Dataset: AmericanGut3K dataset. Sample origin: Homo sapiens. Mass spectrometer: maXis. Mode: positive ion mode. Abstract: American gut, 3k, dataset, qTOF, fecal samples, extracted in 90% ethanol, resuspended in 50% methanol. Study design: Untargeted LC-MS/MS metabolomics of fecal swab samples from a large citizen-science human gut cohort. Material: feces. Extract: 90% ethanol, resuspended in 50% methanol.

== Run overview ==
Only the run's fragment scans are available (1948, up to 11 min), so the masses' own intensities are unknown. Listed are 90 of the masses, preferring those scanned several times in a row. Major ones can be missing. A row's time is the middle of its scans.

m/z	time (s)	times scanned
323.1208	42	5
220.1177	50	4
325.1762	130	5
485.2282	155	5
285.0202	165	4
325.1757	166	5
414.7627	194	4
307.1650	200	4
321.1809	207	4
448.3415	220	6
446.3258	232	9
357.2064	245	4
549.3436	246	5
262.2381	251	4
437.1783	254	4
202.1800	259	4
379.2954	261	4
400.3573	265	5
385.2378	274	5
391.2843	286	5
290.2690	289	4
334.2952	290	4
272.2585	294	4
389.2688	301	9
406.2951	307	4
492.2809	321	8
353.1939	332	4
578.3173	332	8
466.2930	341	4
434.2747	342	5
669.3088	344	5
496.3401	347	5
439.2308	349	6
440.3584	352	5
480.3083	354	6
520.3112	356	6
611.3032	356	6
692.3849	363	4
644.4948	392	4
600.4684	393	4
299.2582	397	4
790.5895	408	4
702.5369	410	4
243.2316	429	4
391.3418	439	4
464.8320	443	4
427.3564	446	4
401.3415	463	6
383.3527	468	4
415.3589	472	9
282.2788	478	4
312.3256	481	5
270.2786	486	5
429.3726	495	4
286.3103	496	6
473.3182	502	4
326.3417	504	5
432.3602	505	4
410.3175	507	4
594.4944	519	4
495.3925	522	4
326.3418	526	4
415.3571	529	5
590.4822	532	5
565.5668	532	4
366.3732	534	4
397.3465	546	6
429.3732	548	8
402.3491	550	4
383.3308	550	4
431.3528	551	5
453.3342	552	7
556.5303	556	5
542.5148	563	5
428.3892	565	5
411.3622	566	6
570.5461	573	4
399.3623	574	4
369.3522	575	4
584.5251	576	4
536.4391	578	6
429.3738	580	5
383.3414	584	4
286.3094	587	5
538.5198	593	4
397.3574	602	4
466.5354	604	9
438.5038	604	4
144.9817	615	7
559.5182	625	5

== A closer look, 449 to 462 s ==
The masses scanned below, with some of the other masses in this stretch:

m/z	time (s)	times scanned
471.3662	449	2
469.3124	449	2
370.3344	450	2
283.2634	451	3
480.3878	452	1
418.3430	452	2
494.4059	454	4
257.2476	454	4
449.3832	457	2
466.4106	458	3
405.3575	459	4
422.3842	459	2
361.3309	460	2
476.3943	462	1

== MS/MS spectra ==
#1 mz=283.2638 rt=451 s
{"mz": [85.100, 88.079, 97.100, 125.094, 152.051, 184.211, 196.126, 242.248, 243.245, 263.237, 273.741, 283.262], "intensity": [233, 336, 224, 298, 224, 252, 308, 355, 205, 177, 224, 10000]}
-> Ion formula probably C18H35O2+. Possibly formed in the source.

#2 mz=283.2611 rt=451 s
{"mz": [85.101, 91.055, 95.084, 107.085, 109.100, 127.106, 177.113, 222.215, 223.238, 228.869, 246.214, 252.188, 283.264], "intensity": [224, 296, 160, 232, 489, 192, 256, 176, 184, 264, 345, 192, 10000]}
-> Ion formula probably C18H35O2+. A better scan would help confirm this.

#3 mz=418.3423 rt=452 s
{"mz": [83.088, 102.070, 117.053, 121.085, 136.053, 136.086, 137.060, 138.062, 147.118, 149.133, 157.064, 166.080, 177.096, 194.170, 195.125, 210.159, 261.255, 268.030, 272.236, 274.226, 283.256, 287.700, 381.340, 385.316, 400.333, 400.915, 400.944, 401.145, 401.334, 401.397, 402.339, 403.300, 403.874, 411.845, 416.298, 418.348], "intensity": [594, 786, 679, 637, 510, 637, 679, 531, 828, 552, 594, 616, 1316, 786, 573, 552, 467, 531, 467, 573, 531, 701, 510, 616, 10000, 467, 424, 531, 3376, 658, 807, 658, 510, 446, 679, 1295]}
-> Ion formula probably C25H44N3O2+.
Peak assignments: 136.086 C7H10N3+; 137.060 C8H9O2+; 157.064 C11H9O+; 210.159 C11H20N3O+; 261.255 C14H33N2O2+ (C11H11N lost); 272.236 C19H30N+ (C6H14N2O2 lost); 274.226 C17H28N3+ (C8H16O2 lost); 400.333 C25H42N3O+ (H2O lost)

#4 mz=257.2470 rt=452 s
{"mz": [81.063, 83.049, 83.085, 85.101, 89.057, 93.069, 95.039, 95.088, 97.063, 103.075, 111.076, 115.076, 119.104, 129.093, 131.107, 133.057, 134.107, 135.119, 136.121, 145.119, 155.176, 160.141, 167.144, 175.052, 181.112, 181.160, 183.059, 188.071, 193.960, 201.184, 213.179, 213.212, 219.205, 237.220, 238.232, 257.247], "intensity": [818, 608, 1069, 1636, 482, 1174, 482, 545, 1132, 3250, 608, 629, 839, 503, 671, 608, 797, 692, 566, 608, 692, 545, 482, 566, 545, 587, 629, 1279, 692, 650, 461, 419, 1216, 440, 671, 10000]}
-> Ion formula C16H33O2+; adduct and structure open.

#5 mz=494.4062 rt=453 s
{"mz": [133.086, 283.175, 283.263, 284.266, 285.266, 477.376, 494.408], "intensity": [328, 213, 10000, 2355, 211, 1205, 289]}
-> Ion formula C26H56NO7+; adduct and structure open. Some main peaks are unassigned, so the spectrum may be mixed.

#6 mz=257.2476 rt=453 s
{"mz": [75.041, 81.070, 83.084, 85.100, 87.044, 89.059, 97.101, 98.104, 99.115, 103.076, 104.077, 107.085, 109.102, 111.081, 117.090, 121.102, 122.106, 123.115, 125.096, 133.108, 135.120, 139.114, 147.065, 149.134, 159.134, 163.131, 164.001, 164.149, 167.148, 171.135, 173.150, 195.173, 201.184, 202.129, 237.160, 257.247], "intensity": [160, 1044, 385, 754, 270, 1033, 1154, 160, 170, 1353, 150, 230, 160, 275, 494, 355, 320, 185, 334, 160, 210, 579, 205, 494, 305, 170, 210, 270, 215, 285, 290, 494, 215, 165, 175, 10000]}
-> Ion formula C16H33O2+; adduct and structure open. Likely class: Fatty Acyls.
Structure candidates for C16H32O2 [M+H]+, most likely first: 24% Methyl pentadecanoate, CCCCCCCCCCCCCCC(=O)OC; 76% other
Peak assignments: 81.070 C6H9+; 85.100 C6H13+ (C10H20O2 lost); 87.044 C4H7O2+ (C12H26 lost); 97.101 C7H13+ (C9H20O2 lost); 103.076 C5H11O2+ (C11H22 lost); 107.085 C8H11+; 109.102 C8H13+; 117.090 C6H13O2+ (C10H20 lost); 121.102 C9H13+; 125.096 C8H13O+; 195.173 C13H23O+; 201.184 C12H25O2+ (C4H8 lost); 257.247 C16H33O2+ (precursor)

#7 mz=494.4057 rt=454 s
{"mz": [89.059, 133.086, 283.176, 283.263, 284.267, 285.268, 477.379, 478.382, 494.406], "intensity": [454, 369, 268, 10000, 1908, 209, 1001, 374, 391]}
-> Ion formula C26H56NO7+; adduct and structure open. Some main peaks are unassigned, so the spectrum may be mixed.

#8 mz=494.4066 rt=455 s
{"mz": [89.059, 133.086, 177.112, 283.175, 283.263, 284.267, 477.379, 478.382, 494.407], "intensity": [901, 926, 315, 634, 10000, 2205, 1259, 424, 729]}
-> Ion formula C26H56NO7+; adduct and structure open. Some main peaks are unassigned, so the spectrum may be mixed.

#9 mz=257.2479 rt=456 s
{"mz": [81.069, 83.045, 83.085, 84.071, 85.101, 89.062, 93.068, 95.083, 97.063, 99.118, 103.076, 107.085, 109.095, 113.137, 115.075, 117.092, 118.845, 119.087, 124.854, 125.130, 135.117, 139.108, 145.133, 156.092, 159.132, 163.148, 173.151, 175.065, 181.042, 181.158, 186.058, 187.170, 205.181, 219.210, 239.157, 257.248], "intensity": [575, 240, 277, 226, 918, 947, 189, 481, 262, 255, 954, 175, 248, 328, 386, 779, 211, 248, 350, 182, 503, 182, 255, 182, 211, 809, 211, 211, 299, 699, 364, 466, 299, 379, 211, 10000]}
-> Ion formula C16H33O2+; adduct and structure open.

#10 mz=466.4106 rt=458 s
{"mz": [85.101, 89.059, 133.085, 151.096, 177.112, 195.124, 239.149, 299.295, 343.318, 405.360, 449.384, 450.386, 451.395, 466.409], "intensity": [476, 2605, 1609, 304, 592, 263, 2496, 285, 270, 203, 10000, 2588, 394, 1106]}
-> [M+NH4]+ of C25H52O6; a weak lead is CCCCCCCCCCCCCCCOCCOCCOCCOCCOCCO or something close to it. Likely class: Organooxygen compounds.
Peak assignments: 85.101 C6H13+; 239.149 C10H23O6+; 449.384 C25H53O6+ (NH3 lost); 466.409 C25H56NO6+ (precursor)

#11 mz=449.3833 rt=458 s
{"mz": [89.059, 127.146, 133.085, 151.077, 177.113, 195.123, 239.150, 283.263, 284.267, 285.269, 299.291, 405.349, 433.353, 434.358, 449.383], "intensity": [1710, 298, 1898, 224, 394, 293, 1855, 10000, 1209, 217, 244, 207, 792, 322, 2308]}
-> Comes out with scan 10, and together they fit one molecule, C25H52O6, as [M+NH4]+ there and [M+H]+ here. So this ion is probably C25H53O6+.

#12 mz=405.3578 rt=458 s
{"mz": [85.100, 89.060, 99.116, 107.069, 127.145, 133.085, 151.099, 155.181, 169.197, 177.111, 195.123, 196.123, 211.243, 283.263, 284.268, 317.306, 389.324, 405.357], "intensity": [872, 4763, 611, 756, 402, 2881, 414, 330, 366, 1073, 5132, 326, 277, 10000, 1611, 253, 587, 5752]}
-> Ion formula probably C23H49O5+. Likely class: Organooxygen compounds.
Peak assignments: 85.100 C6H13+; 107.069 C4H11O3+; 195.123 C8H19O5+; 389.324 C22H45O5+ (CH4 lost); 405.357 C23H49O5+ (precursor)

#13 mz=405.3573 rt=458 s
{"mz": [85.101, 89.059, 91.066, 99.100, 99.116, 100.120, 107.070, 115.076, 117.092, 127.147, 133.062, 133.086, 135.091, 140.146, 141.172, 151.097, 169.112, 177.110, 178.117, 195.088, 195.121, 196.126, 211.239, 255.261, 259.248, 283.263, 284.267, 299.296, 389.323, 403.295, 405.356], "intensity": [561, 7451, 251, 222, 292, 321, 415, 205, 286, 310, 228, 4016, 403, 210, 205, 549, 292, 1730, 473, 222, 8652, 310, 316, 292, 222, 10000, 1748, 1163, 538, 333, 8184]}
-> C23H49O5+; most likely C23H48O5 as [M+H]+. No structure assigned. A better scan would help confirm this.
Structure candidates for C23H48O5 [M+H]+, most likely first: 37% 2-[2-[2-(2-pentadecoxyethoxy)ethoxy]ethoxy]ethanol, CCCCCCCCCCCCCCCOCCOCCOCCOCCO; 3% CC(C)CCCC(C)CCCC(C)CCOCCOCCOCCOCCO; 60% other
Peak assignments: 85.101 C6H13+; 107.070 C4H11O3+; 195.121 C8H19O5+; 299.296 C19H39O2+ (C4H10O3 lost); 405.356 C23H49O5+ (precursor)

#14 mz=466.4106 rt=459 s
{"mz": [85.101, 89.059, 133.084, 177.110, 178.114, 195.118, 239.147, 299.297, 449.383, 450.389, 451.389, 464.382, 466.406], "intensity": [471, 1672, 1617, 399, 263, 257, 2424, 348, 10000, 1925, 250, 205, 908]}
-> Ion formula probably C25H56NO6+. This ion alone may not settle the call.
Peak assignments: 85.101 C6H13+; 239.147 C10H23O6+; 449.383 C25H53O6+ (NH3 lost); 466.406 C25H56NO6+ (precursor)

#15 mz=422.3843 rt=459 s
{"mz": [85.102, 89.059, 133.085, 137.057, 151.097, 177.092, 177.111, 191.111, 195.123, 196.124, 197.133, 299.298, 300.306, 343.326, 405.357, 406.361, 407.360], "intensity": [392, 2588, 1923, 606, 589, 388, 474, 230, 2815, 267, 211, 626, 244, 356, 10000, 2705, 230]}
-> Comes out with scan 13, and together they fit one molecule, C23H48O5, as [M+H]+ there and [M+NH4]+ here. [M+NH4]+ of C23H48O5; a weak lead is 2-[2-[2-(2-pentadecoxyethoxy)ethoxy]ethoxy]ethanol, CCCCCCCCCCCCCCCOCCOCCOCCOCCO or something close to it. Likely class: Organooxygen compounds.
Peak assignments: 151.097 C6H15O4+; 195.123 C8H19O5+; 405.357 C23H49O5+ (NH3 lost)

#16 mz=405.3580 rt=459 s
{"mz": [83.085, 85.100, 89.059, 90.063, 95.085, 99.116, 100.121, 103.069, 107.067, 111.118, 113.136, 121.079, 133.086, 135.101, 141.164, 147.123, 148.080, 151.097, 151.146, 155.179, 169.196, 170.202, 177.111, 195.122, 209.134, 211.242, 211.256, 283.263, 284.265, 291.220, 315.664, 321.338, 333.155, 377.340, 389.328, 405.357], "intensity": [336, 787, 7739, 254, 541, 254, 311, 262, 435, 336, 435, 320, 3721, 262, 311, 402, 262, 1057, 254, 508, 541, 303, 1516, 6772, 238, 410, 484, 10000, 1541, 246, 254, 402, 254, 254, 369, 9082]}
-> Elutes with scan 15, and the two masses fit one molecule, C23H48O5, as [M+NH4]+ there and [M+H]+ here. That would make the ion C23H49O5+.
Peak assignments: 85.100 C6H13+; 95.085 C7H11+; 155.179 C11H23+; 169.196 C12H25+; 195.122 C8H19O5+; 211.242 C15H31+ (C8H18O5 lost); 405.357 C23H49O5+ (precursor)

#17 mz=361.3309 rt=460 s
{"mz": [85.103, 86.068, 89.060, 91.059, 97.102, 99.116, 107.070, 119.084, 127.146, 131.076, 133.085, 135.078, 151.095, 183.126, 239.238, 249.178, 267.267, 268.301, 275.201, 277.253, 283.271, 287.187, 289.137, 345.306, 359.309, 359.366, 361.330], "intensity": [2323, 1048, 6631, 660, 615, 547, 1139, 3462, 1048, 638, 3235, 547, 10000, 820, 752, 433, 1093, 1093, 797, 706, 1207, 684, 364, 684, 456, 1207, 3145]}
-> Ion formula C21H45O4+; adduct and structure open. A better scan would help confirm this.

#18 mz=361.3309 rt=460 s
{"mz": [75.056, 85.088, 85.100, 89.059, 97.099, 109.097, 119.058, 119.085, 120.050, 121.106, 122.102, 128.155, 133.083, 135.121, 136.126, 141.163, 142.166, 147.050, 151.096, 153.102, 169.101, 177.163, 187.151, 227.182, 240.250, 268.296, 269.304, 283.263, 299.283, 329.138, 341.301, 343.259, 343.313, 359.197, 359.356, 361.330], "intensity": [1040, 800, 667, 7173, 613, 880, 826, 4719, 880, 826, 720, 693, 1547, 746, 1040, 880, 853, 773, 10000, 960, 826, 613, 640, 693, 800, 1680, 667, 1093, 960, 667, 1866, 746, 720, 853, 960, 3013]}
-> C21H45O4+; most likely C21H44O4 as [M+H]+. No structure assigned. Likely class: Organooxygen compounds.
Structure candidates for C21H44O4 [M+H]+, most likely first: 44% 2-[2-(2-pentadecoxyethoxy)ethoxy]ethanol, CCCCCCCCCCCCCCCOCCOCCOCCO; 4% 1-[2-[2-(2-pentoxyethoxy)ethoxy]ethoxy]decane, CCCCCCCCCCOCCOCCOCCOCCCCC; 3% 1-[2-[2-(2-heptoxyethoxy)ethoxy]ethoxy]octane, CCCCCCCCOCCOCCOCCOCCCCCCC; 49% other
Peak assignments: 85.100 C6H13+; 119.085 C9H11+; 141.163 C10H21+; 151.096 C6H15O4+; 177.163 C13H21+; 283.263 C18H35O2+; 361.330 C21H45O4+ (precursor)

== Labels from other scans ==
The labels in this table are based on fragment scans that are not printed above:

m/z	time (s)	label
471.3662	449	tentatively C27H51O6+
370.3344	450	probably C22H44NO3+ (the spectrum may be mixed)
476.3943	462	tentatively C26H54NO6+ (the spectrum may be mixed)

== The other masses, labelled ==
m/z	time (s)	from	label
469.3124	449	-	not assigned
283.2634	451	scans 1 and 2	tentatively C18H35O2+
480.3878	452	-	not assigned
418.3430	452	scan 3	tentatively C25H44N3O2+
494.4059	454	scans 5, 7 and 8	probably C26H56NO7+ (the spectrum may be mixed)
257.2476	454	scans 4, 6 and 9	probably C16H33O2+
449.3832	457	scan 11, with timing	probably [M+H]+ of the molecule that gives 466.4106 (tentatively CCCCCCCCCCCCCCCOCCOCCOCCOCCOCCO or an isomer), usually a lab contaminant
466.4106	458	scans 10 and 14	tentatively CCCCCCCCCCCCCCCOCCOCCOCCOCCOCCO or an isomer, C25H52O6 [M+NH4]+, usually a lab contaminant
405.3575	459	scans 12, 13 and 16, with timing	probably [M+H]+ of the molecule that gives 422.3842 (C23H48O5), usually a lab contaminant
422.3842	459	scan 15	tentatively 2-[2-[2-(2-pentadecoxyethoxy)ethoxy]ethoxy]ethanol or an isomer, C23H48O5 [M+NH4]+, usually a lab contaminant
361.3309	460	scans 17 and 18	probably C21H44O4 [M+H]+

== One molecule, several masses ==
- At 458 s, 2 masses probably come from one molecule, tentatively CCCCCCCCCCCCCCCOCCOCCOCCOCCOCCO or an isomer (C25H52O6), usually a lab contaminant: 466.4106 [M+NH4]+ and 449.3832 [M+H]+.
- At 459 s, 2 masses probably come from one molecule, tentatively 2-[2-[2-(2-pentadecoxyethoxy)ethoxy]ethoxy]ethanol or an isomer (C23H48O5), usually a lab contaminant: 422.3842 [M+NH4]+ and 405.3575 [M+H]+.